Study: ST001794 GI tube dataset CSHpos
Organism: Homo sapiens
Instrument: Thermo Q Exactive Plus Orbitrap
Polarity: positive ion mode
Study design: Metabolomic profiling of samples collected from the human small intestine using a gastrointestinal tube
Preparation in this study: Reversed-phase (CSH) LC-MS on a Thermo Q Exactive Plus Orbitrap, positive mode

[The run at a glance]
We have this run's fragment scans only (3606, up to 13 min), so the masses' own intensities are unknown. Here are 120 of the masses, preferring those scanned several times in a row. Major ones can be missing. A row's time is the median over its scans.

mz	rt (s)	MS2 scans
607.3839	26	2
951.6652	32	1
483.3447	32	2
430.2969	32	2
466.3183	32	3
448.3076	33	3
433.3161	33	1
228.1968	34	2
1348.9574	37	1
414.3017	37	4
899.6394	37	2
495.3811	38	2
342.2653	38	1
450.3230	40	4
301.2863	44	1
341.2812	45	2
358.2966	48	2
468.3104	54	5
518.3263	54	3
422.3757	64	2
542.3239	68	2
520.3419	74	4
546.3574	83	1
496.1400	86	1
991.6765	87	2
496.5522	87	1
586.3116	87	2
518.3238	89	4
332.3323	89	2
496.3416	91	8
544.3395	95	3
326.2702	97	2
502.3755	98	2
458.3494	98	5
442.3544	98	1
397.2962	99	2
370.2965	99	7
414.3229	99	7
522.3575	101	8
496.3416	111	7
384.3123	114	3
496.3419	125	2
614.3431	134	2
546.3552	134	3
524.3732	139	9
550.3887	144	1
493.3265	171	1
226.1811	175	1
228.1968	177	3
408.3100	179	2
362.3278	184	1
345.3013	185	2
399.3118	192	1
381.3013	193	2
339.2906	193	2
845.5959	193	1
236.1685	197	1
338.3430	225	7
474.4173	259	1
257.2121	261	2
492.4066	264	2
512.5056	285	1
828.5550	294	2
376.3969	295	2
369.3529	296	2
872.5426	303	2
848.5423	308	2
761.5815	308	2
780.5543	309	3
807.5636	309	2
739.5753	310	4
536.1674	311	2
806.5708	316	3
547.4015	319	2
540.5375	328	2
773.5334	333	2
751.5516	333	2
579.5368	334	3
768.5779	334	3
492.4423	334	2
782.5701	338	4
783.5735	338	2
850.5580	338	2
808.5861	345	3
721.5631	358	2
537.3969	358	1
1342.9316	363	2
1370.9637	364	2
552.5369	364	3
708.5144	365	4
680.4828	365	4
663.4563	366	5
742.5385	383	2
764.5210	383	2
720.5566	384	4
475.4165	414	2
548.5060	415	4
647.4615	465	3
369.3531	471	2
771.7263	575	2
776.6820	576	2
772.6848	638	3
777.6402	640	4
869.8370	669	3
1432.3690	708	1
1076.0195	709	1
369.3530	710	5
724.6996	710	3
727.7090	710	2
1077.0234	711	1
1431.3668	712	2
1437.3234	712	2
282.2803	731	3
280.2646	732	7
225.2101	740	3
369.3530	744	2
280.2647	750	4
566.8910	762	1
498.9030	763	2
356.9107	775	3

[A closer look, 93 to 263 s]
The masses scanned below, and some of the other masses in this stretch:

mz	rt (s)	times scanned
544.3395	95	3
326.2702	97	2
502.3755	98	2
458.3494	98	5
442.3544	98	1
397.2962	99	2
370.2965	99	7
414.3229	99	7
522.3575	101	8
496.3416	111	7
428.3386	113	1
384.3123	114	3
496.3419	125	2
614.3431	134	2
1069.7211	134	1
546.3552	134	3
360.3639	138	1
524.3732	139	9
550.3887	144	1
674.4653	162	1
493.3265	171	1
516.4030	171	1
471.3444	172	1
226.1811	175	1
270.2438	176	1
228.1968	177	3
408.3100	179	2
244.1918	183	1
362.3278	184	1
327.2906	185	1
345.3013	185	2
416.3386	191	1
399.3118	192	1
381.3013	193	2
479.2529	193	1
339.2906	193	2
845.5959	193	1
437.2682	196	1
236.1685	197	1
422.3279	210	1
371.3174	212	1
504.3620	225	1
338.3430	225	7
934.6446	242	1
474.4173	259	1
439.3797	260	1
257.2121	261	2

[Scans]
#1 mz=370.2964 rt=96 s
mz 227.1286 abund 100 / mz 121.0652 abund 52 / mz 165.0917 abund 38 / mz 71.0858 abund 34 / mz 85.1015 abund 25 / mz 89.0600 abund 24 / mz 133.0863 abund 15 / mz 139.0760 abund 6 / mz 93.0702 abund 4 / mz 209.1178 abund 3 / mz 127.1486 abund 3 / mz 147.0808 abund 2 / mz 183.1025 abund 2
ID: C21H40NO4+; most likely C21H36O4 as [M+NH4]+. No structure assigned. (p = 0.98). Likely class: Phenol ethers.
Annotated peaks:
71.0858 C5H11+
85.1015 C6H13+
121.0652 C8H9O+
139.0760 C8H11O2+
165.0917 C10H13O2+
227.1286 C12H19O4+ loss of C9H21N
Possible structures for C21H36O4 [M+NH4]+ (probability):
CCCCCCC(C)(C)c1ccc(OCCOCCOCCO)cc1: 0.29
other: 0.71

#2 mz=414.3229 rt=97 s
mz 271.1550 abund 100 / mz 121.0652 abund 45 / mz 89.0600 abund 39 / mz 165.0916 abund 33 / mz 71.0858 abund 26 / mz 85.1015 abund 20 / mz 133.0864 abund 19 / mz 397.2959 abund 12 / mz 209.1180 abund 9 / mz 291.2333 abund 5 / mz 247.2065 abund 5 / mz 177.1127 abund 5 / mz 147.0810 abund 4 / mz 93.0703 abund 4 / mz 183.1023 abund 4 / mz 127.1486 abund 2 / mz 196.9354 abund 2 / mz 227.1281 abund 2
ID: The ion is C23H44NO5+. (p = 1.00).
Annotated peaks:
71.0858 C5H11+
85.1015 C6H13+
121.0652 C8H9O+
165.0916 C10H13O2+
209.1180 C12H17O3+
271.1550 C14H23O5+ loss of C9H21N
397.2959 C23H41O5+ loss of NH3

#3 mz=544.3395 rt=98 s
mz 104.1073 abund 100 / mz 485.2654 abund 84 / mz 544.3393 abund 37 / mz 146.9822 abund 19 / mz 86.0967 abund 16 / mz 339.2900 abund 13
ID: [M+Na]+ of LPC 18:1, C26H52NO7P; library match, given at the level the spectrum supports. Belongs to lysophosphatidylcholine.
Annotated peaks:
86.0967 C5H12N+
104.1073 C5H14NO+
146.9822 C2H5NaO4P+
339.2900 C21H39O3+
544.3393 precursor

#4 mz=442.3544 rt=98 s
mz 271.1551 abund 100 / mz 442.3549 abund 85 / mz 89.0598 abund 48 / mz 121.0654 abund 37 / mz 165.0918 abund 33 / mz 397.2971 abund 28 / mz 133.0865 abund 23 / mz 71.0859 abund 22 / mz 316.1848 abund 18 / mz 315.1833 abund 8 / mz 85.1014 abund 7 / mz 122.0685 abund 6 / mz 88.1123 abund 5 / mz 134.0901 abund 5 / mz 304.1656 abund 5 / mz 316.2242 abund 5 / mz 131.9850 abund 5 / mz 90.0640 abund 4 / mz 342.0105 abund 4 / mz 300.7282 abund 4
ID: The ion is C25H48NO5+. (p = 0.96).
Annotated peaks:
71.0859 C5H11+
85.1014 C6H13+
121.0654 C8H9O+
165.0918 C10H13O2+
271.1551 C14H23O5+ loss of C11H25N
397.2971 C23H41O5+ loss of C2H7N
442.3549 precursor

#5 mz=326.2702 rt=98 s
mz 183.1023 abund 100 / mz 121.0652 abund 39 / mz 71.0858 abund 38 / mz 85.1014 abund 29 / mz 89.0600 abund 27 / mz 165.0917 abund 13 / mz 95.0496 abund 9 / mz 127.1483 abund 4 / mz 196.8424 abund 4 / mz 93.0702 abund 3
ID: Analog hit: MG 18:3 | [M+NH4]+ | delta -44.0262 | -C2H4O. (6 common, 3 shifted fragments) Formula C19H32O3, [M+NH4]+. Treat the relationship as a lead only.
Annotated peaks:
71.0858 C5H11+
85.1014 C6H13+
93.0702 C7H9+
95.0496 C6H7O+
121.0652 C8H9O+
165.0917 C10H13O2+
183.1023 C10H15O3+ loss of C9H21N

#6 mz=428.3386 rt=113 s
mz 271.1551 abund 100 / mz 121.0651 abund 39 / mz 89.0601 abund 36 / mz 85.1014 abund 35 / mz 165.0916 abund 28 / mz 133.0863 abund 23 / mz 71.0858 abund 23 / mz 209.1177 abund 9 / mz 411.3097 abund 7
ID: The ion is C24H46NO5+. (p = 1.00).
Annotated peaks:
71.0858 C5H11+
85.1014 C6H13+
121.0651 C8H9O+
165.0916 C10H13O2+
209.1177 C12H17O3+
271.1551 C14H23O5+ loss of C10H23N

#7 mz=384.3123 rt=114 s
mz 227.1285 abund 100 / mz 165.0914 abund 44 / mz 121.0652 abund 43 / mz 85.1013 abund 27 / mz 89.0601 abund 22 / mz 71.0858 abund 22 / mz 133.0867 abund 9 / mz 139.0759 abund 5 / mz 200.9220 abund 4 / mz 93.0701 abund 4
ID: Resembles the [M+NH4]+ spectrum of MG 18:3 (m/z 370.2952); the precursor differs by +CH2. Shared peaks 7, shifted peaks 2. Likely C22H38O4, observed as [M+NH4]+. Likely change: one more CH2 (methylated form or homolog). The scaffold is a hypothesis.
Annotated peaks:
71.0858 C5H11+
85.1013 C6H13+
93.0701 C7H9+
121.0652 C8H9O+
139.0759 C8H11O2+
165.0914 C10H13O2+
227.1285 C12H19O4+ loss of C10H23N

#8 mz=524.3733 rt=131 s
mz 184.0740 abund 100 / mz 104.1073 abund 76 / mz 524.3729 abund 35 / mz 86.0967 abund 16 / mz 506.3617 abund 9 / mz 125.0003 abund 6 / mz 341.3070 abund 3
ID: Lipid: LPC 18:0 (C26H54NO7P, [M+H]+). Branching and the place of the chain on the backbone are not determined.
Annotated peaks:
86.0967 C5H12N+
104.1073 C5H14NO+
125.0003 C2H6O4P+
184.0740 C5H15NO4P+
506.3617 C26H53NO6P+ loss of H2O
524.3729 precursor

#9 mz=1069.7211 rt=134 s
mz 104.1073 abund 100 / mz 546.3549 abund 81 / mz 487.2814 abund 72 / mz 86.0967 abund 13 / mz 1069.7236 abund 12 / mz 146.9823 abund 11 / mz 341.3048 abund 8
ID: Elutes with scan 8, and together they fit one molecule, C26H54NO7P, as [M+H]+ there and [2M+Na]+ here. The ion is then C52H108N2NaO14P2+.
Annotated peaks:
86.0967 C5H12N+
104.1073 C5H14NO+
146.9823 C2H5NaO4P+
1069.7236 precursor

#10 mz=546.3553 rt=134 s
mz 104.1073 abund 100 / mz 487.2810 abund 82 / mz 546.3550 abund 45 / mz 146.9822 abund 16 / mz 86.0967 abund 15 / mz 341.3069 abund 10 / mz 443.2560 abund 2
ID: Comes out with scan 8, and the two masses fit one molecule, C26H54NO7P, as [M+H]+ there and [M+Na]+ here. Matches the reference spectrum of LPC 18:0: C26H54NO7P, ion [M+Na]+. Compound class: lysophosphatidylcholine.
Annotated peaks:
86.0967 C5H12N+
104.1073 C5H14NO+
146.9822 C2H5NaO4P+
341.3069 C21H41O3+
443.2560 C21H41NaO6P+ loss of C5H13NO
487.2810 C23H45NaO7P+ loss of C3H9N
546.3550 precursor

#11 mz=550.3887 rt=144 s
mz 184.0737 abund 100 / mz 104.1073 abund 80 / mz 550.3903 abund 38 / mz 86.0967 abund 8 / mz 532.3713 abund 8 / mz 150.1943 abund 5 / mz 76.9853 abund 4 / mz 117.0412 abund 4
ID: Lipid: LPC 20:1 (C28H56NO7P, [M+H]+).
Annotated peaks:
86.0967 C5H12N+
104.1073 C5H14NO+
184.0737 C5H15NO4P+
550.3903 precursor

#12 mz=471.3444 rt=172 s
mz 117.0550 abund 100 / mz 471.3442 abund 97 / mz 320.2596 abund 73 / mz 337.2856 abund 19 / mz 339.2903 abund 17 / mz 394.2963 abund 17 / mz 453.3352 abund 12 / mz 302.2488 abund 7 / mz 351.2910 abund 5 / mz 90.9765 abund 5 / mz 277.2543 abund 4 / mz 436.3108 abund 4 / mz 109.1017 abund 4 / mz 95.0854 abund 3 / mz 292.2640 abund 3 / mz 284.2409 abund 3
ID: The ion is C25H47N2O6+. This ion alone may not settle the call. (p = 0.91).
Annotated peaks:
117.0550 C5H9O3+
277.2543 C19H33O+ loss of C6H14N2O5
320.2596 C20H34NO2+ loss of C5H13NO4
337.2856 C20H37N2O2+ loss of C5H10O4
339.2903 C21H39O3+ loss of C4H8N2O3
351.2910 C22H39O3+ loss of C3H8N2O3
394.2963 C23H40NO4+ loss of C2H7NO2
453.3352 C25H45N2O5+ loss of H2O
471.3442 precursor

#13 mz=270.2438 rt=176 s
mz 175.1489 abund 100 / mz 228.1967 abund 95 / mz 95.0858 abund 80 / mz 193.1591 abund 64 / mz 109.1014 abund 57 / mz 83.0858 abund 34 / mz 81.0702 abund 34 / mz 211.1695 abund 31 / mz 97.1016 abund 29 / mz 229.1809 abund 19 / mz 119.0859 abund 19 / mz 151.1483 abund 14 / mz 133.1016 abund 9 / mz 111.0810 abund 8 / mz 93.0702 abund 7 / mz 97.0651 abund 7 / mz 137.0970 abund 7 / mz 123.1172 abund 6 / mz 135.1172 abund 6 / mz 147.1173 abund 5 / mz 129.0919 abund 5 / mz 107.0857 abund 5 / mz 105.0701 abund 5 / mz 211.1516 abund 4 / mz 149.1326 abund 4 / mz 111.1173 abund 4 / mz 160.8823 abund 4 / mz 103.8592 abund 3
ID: The ion is C16H32NO2+. (p = 0.99).
Annotated peaks:
81.0702 C6H9+ loss of C10H23NO2
83.0858 C6H11+ loss of C10H21NO2
93.0702 C7H9+
95.0858 C7H11+ loss of C9H21NO2
97.0651 C6H9O+ loss of C10H23NO
97.1016 C7H13+ loss of C9H19NO2
105.0701 C8H9+
107.0857 C8H11+
109.1014 C8H13+ loss of C8H19NO2
111.0810 C7H11O+ loss of C9H21NO
111.1173 C8H15+ loss of C8H17NO2
119.0859 C9H11+
123.1172 C9H15+ loss of C7H17NO2
129.0919 C7H13O2+ loss of C9H19N
133.1016 C10H13+
135.1172 C10H15+
137.0970 C9H13O+
147.1173 C11H15+
151.1483 C11H19+ loss of C5H13NO2
175.1489 C13H19+
193.1591 C13H21O+
211.1695 C13H23O2+ loss of C3H9N
228.1967 C13H26NO2+ loss of C3H6

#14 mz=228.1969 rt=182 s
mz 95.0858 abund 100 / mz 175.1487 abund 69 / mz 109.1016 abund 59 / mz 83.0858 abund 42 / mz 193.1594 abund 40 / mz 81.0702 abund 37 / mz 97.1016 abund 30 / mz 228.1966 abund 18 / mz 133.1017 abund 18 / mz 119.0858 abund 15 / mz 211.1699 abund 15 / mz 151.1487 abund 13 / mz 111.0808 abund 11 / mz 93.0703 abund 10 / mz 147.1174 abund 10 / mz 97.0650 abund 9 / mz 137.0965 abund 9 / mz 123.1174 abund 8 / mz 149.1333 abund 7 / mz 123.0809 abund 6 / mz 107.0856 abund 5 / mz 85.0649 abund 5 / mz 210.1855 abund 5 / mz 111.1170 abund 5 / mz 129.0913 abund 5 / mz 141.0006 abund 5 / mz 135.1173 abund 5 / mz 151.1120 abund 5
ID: The ion is C13H26NO2+. (p = 1.00). Likely class: Fatty Acyls.
Annotated peaks:
81.0702 C6H9+ loss of C7H17NO2
83.0858 C6H11+ loss of C7H15NO2
85.0649 C5H9O+ loss of C8H17NO
93.0703 C7H9+
95.0858 C7H11+ loss of C6H15NO2
97.0650 C6H9O+ loss of C7H17NO
97.1016 C7H13+ loss of C6H13NO2
107.0856 C8H11+
109.1016 C8H13+ loss of C5H13NO2
111.0808 C7H11O+ loss of C6H15NO
111.1170 C8H15+ loss of C5H11NO2
119.0858 C9H11+
123.0809 C8H11O+
123.1174 C9H15+ loss of C4H11NO2
129.0913 C7H13O2+ loss of C6H13N
133.1017 C10H13+
135.1173 C10H15+
147.1174 C11H15+
149.1333 C11H17+
151.1120 C10H15O+
151.1487 C11H19+ loss of C2H7NO2
175.1487 C13H19+ loss of 2 H2O + NH3
193.1594 C13H21O+ loss of H2O + NH3
210.1855 C13H24NO+ loss of H2O
211.1699 C13H23O2+ loss of NH3
228.1966 precursor

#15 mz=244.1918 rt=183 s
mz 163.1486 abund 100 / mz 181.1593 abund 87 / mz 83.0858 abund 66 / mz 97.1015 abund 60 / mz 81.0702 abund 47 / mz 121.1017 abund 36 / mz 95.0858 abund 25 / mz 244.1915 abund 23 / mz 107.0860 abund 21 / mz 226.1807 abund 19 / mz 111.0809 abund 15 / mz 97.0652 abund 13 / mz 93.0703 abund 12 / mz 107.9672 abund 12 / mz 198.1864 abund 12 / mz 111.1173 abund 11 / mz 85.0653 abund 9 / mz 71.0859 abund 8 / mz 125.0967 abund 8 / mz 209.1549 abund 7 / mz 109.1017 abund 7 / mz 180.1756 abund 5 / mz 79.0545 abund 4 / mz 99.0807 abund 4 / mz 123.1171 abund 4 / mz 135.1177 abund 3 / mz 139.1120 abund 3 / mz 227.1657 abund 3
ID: The ion is C13H26NO3+. (p = 1.00).
Annotated peaks:
71.0859 C5H11+ loss of C8H15NO3
79.0545 C6H7+
81.0702 C6H9+ loss of C7H17NO3
83.0858 C6H11+ loss of C7H15NO3
85.0653 C5H9O+ loss of C8H17NO2
93.0703 C7H9+
95.0858 C7H11+ loss of C6H15NO3
97.0652 C6H9O+ loss of C7H17NO2
97.1015 C7H13+ loss of C6H13NO3
107.0860 C8H11+
109.1017 C8H13+ loss of C5H13NO3
111.0809 C7H11O+ loss of C6H15NO2
111.1173 C8H15+ loss of C5H11NO3
121.1017 C9H13+
125.0967 C8H13O+ loss of C5H13NO2
163.1486 C12H19+
180.1756 C12H22N+ loss of CH2O2 + H2O
181.1593 C12H21O+ loss of CH5NO2
198.1864 C12H24NO+ loss of CH2O2
209.1549 C13H21O2+ loss of H2O + NH3
226.1807 C13H24NO2+ loss of H2O
244.1915 precursor

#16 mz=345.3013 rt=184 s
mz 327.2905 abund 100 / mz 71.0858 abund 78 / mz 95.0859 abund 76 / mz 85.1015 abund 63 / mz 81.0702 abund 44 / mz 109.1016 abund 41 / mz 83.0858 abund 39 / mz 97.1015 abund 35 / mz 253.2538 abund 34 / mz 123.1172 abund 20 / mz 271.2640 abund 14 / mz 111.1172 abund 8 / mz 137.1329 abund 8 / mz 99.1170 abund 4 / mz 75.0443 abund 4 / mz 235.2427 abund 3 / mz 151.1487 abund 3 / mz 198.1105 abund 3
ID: Likely the lipid MG 17:0 (C20H40O4, [M+H]+). (p = 0.76).
Annotated peaks:
71.0858 C5H11+
81.0702 C6H9+
83.0858 C6H11+
85.1015 C6H13+
95.0859 C7H11+
97.1015 C7H13+
99.1170 C7H15+
109.1016 C8H13+
111.1172 C8H15+
123.1172 C9H15+
137.1329 C10H17+
253.2538 C17H33O+ loss of C3H8O3
271.2640 C17H35O2+ loss of C3H6O2
327.2905 C20H39O3+ loss of H2O

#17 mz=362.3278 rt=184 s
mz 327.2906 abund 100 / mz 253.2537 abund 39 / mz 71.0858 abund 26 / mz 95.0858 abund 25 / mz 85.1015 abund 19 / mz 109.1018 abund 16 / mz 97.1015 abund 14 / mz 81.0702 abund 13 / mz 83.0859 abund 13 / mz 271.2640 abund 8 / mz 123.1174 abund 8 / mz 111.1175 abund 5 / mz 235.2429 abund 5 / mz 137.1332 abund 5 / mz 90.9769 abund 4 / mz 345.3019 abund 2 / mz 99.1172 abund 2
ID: Comes out with scan 16, and the two masses fit one molecule, C20H40O4, as [M+H]+ there and [M+NH4]+ here. Level 3: C20H40O4 | [M+NH4]+ | MG 17:0 or isomer. The spectrum gives chain length, not branching or attachment site. Class: monoacylglycerol.
Annotated peaks:
71.0858 C5H11+
81.0702 C6H9+
83.0859 C6H11+
85.1015 C6H13+
95.0858 C7H11+
99.1172 C7H15+
123.1174 C9H15+
327.2906 C20H39O3+ loss of H2O + NH3

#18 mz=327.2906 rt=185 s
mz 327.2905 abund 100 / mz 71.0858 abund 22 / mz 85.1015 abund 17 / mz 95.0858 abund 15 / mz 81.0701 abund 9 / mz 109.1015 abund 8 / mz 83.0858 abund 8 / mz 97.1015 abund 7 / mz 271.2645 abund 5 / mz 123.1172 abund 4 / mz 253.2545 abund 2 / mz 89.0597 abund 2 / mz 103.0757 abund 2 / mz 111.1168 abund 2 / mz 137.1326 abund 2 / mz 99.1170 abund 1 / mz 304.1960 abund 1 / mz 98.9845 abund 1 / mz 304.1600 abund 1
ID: Comes out with scan 16, and the two masses fit one molecule, C20H40O4, as [M+H]+ there and [M+H-H2O]+ here. That would make the ion C20H39O3+.
Annotated peaks:
71.0858 C5H11+
81.0701 C6H9+
83.0858 C6H11+
85.1015 C6H13+
95.0858 C7H11+
97.1015 C7H13+
99.1170 C7H15+
103.0757 C5H11O2+
109.1015 C8H13+
111.1168 C8H15+
123.1172 C9H15+
137.1326 C10H17+ loss of C10H22O3
271.2645 C17H35O2+ loss of C3H4O
327.2905 precursor

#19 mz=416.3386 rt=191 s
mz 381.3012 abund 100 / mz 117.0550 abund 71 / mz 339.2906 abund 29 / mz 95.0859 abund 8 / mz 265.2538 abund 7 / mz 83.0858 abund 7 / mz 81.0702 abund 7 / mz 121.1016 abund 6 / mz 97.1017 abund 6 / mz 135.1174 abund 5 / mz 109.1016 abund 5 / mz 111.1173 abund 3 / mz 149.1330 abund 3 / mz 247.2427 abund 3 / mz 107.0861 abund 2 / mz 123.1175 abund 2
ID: The ion is C23H46NO5+. (p = 1.00). Likely class: Glycerolipids.
Annotated peaks:
81.0702 C6H9+
83.0858 C6H11+
95.0859 C7H11+
97.1017 C7H13+
109.1016 C8H13+
117.0550 C5H9O3+
121.1016 C9H13+
135.1174 C10H15+
265.2538 C18H33O+ loss of C5H13NO4
339.2906 C21H39O3+ loss of C2H7NO2
381.3012 C23H41O4+ loss of H2O + NH3

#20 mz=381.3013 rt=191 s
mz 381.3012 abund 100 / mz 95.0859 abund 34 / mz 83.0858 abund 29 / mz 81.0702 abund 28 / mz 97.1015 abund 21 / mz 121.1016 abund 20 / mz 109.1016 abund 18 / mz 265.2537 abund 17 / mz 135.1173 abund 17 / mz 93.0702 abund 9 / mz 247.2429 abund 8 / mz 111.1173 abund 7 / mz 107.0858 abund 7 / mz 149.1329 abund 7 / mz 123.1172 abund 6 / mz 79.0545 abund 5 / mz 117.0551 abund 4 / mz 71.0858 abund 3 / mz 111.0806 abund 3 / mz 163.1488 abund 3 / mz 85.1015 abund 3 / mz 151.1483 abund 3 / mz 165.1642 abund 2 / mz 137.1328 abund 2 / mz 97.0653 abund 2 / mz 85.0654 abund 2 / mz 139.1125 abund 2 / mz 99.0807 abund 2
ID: The ion is C23H41O4+. (p = 1.00). Likely class: Glycerolipids.
Annotated peaks:
71.0858 C5H11+
79.0545 C6H7+
81.0702 C6H9+
83.0858 C6H11+
85.0654 C5H9O+
85.1015 C6H13+
93.0702 C7H9+
95.0859 C7H11+
97.0653 C6H9O+
97.1015 C7H13+
99.0807 C6H11O+
107.0858 C8H11+
109.1016 C8H13+
111.0806 C7H11O+
111.1173 C8H15+
117.0551 C5H9O3+
121.1016 C9H13+
123.1172 C9H15+
135.1173 C10H15+
137.1328 C10H17+
139.1125 C9H15O+
149.1329 C11H17+
151.1483 C11H19+
163.1488 C12H19+
165.1642 C12H21+
247.2429 C18H31+ loss of C5H10O4
265.2537 C18H33O+ loss of C5H8O3
381.3012 precursor

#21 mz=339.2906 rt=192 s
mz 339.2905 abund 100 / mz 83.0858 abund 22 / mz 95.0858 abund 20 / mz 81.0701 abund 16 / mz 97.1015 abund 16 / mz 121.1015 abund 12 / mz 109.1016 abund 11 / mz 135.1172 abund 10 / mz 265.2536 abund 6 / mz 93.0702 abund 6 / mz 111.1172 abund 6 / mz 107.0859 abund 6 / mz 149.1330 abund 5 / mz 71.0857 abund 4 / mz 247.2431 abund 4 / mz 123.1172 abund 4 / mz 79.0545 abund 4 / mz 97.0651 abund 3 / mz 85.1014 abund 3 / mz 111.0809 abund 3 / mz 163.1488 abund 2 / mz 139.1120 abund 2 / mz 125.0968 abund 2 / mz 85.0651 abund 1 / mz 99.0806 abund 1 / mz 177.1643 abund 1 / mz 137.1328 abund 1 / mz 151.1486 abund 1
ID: The ion is C21H39O3+. (p = 1.00). Likely class: Glycerolipids. May be an in-source fragment.
Annotated peaks:
71.0857 C5H11+
79.0545 C6H7+
81.0701 C6H9+
83.0858 C6H11+
85.0651 C5H9O+
85.1014 C6H13+
93.0702 C7H9+
95.0858 C7H11+
97.0651 C6H9O+
97.1015 C7H13+
99.0806 C6H11O+
107.0859 C8H11+
109.1016 C8H13+
111.0809 C7H11O+
111.1172 C8H15+
121.1015 C9H13+
123.1172 C9H15+
125.0968 C8H13O+
135.1172 C10H15+
137.1328 C10H17+
139.1120 C9H15O+
149.1330 C11H17+ loss of C10H22O3
151.1486 C11H19+ loss of C10H20O3
163.1488 C12H19+ loss of C9H20O3
177.1643 C13H21+ loss of C8H18O3
247.2431 C18H31+ loss of C3H8O3
265.2536 C18H33O+ loss of C3H6O2
339.2905 precursor

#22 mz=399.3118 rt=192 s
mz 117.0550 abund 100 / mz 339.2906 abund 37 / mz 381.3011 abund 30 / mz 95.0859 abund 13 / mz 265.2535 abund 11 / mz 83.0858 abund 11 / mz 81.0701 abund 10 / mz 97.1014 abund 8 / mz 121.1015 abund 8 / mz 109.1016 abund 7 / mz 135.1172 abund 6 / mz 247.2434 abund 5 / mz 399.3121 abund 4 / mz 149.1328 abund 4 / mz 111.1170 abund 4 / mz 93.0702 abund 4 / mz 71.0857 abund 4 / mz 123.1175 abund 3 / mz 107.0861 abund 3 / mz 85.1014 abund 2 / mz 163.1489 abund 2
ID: Ion formula probably C23H43O5+.
Annotated peaks:
81.0701 C6H9+
83.0858 C6H11+
95.0859 C7H11+
97.1014 C7H13+
109.1016 C8H13+
117.0550 C5H9O3+
121.1015 C9H13+
135.1172 C10H15+
149.1328 C11H17+
247.2434 C18H31+ loss of C5H12O5
265.2535 C18H33O+ loss of C5H10O4
339.2906 C21H39O3+ loss of C2H4O2
381.3011 C23H41O4+ loss of H2O
399.3121 precursor

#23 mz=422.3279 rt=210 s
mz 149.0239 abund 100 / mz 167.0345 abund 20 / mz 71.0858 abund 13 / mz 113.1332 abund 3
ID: C25H44NO4+; most likely C25H40O4 as [M+NH4]+. No structure assigned. (p = 0.94). Likely class: Benzene and substituted derivatives.
Annotated peaks:
71.0858 C5H11+
149.0239 C8H5O3+
167.0345 C8H7O4+

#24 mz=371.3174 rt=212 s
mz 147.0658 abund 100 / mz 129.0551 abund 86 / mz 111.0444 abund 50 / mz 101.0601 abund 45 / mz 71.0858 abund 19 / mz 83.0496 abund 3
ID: C22H42O4, seen as [M+H]+. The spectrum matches Di(2-ethylhexyl) adipate, CCCCC(CC)COC(=O)CCCCC(=O)OCC(CC)CCCC (MSI level 2). Isomers are not excluded. Class: Fatty Acyls.
Annotated peaks:
71.0858 C5H11+
101.0601 C5H9O2+
111.0444 C6H7O2+
129.0551 C6H9O3+
147.0658 C6H11O4+

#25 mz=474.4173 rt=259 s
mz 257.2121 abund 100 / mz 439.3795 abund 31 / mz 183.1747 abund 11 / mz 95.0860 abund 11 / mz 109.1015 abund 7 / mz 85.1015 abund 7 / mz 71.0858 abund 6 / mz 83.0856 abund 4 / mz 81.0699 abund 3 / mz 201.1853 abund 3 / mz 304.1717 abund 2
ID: Fragments are those of a diacylglycerol. Mass fits DG 12:0_12:0, C27H52O5, as [M+NH4]+.
Annotated peaks:
71.0858 C5H11+
85.1015 C6H13+
95.0860 C7H11+
109.1015 C8H13+
183.1747 C12H23O+
257.2121 C15H29O3+
439.3795 C27H51O4+ loss of H2O + NH3

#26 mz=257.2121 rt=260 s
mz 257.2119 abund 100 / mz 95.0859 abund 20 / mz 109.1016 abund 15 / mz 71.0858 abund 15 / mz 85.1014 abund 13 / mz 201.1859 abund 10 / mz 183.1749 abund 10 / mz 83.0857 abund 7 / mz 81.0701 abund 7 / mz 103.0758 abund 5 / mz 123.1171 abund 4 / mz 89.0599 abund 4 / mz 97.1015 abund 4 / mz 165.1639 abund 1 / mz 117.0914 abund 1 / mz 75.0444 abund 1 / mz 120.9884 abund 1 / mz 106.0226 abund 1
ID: The ion is C15H29O3+. (p = 1.00). Likely class: Glycerolipids.
Annotated peaks:
71.0858 C5H11+ loss of C10H18O3
81.0701 C6H9+ loss of C9H20O3
83.0857 C6H11+ loss of C9H18O3
85.1014 C6H13+ loss of C9H16O3
95.0859 C7H11+ loss of C8H18O3
97.1015 C7H13+ loss of C8H16O3
103.0758 C5H11O2+ loss of C10H18O
109.1016 C8H13+ loss of C7H16O3
117.0914 C6H13O2+ loss of C9H16O
123.1171 C9H15+ loss of C6H14O3
165.1639 C12H21+ loss of C3H8O3
183.1749 C12H23O+ loss of C3H6O2
201.1859 C12H25O2+ loss of C3H4O
257.2119 precursor

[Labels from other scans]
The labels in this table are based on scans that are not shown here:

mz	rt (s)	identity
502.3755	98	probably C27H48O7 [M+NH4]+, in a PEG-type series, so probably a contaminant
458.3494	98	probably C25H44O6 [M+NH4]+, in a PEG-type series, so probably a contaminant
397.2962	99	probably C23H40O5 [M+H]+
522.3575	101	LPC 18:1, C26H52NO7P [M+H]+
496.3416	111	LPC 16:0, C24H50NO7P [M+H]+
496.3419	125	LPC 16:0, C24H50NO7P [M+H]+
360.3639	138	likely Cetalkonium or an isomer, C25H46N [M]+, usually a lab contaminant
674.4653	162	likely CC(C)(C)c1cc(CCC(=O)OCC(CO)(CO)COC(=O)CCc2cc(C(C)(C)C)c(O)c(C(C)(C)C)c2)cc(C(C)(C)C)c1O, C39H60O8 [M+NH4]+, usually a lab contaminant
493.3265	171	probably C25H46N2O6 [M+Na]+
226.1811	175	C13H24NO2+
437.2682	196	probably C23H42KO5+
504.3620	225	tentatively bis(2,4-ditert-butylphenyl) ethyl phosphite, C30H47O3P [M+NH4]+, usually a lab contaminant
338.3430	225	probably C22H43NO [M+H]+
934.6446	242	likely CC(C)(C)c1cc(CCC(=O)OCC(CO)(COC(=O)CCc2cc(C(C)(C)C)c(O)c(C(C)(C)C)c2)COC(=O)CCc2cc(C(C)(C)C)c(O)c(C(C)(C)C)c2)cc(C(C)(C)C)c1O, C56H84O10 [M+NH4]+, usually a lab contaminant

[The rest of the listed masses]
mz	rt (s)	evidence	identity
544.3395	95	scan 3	putatively LPC 18:1, C26H52NO7P [M+Na]+
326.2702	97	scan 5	probably C19H32O3 [M+NH4]+, in a PEG-type series, so probably a contaminant
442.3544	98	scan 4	C25H48NO5+
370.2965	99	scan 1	probably C21H36O4 [M+NH4]+, in a PEG-type series, so probably a contaminant
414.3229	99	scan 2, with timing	probably [M+NH4]+ of the molecule that gives 397.2962 (C23H40O5)
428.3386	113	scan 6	C24H46NO5+
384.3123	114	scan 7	probably C22H38O4 [M+NH4]+
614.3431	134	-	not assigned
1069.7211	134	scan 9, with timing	probably [2M+Na]+ of the molecule that gives 524.3732 (LPC 18:0)
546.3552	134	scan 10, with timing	probably [M+Na]+ of the molecule that gives 524.3732 (LPC 18:0)
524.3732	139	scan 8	LPC 18:0, C26H54NO7P [M+H]+
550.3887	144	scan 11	LPC 20:1, C28H56NO7P [M+H]+
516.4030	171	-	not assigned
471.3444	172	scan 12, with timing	probably [M+H]+ of the molecule that gives 493.3265 (C25H46N2O6)
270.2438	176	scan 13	C16H32NO2+
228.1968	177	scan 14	C13H26NO2+
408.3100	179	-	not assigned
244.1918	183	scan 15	C13H26NO3+
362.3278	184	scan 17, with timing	probably [M+NH4]+ of the molecule that gives 345.3013 (likely MG 17:0)
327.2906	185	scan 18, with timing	probably [M+H-H2O]+ of the molecule that gives 345.3013 (likely MG 17:0)
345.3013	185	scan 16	likely MG 17:0, C20H40O4 [M+H]+
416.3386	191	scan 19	C23H46NO5+
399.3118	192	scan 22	tentatively C23H43O5+
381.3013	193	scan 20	C23H41O4+
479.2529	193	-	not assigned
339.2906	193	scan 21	C21H39O3+
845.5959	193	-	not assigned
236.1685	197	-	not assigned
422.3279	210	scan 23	probably C25H40O4 [M+NH4]+
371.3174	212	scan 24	putatively Di(2-ethylhexyl) adipate, C22H42O4 [M+H]+, usually a lab contaminant
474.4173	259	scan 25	DG 12:0_12:0, C27H52O5 [M+NH4]+
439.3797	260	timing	probably [M+H-H2O]+ of the molecule that gives 474.4173 (DG 12:0_12:0)
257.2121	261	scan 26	C15H29O3+

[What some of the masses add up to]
- At 99 s, 2 masses probably come from one molecule, C23H40O5: 397.2962 [M+H]+ and 414.3229 [M+NH4]+.
- At 139 s, 3 masses probably come from one molecule, LPC 18:0 (C26H54NO7P): 524.3732 [M+H]+, 546.3552 [M+Na]+ and 1069.7211 [2M+Na]+.
- At 171 s, 2 masses probably come from one molecule, C25H46N2O6: 493.3265 [M+Na]+ and 471.3444 [M+H]+.
- At 185 s, 3 masses probably come from one molecule, likely MG 17:0 (C20H40O4): 345.3013 [M+H]+, 362.3278 [M+NH4]+ and 327.2906 [M+H-H2O]+.
- At 259 s, 2 masses probably come from one molecule, DG 12:0_12:0 (C27H52O5): 474.4173 [M+NH4]+ and 439.3797 [M+H-H2O]+.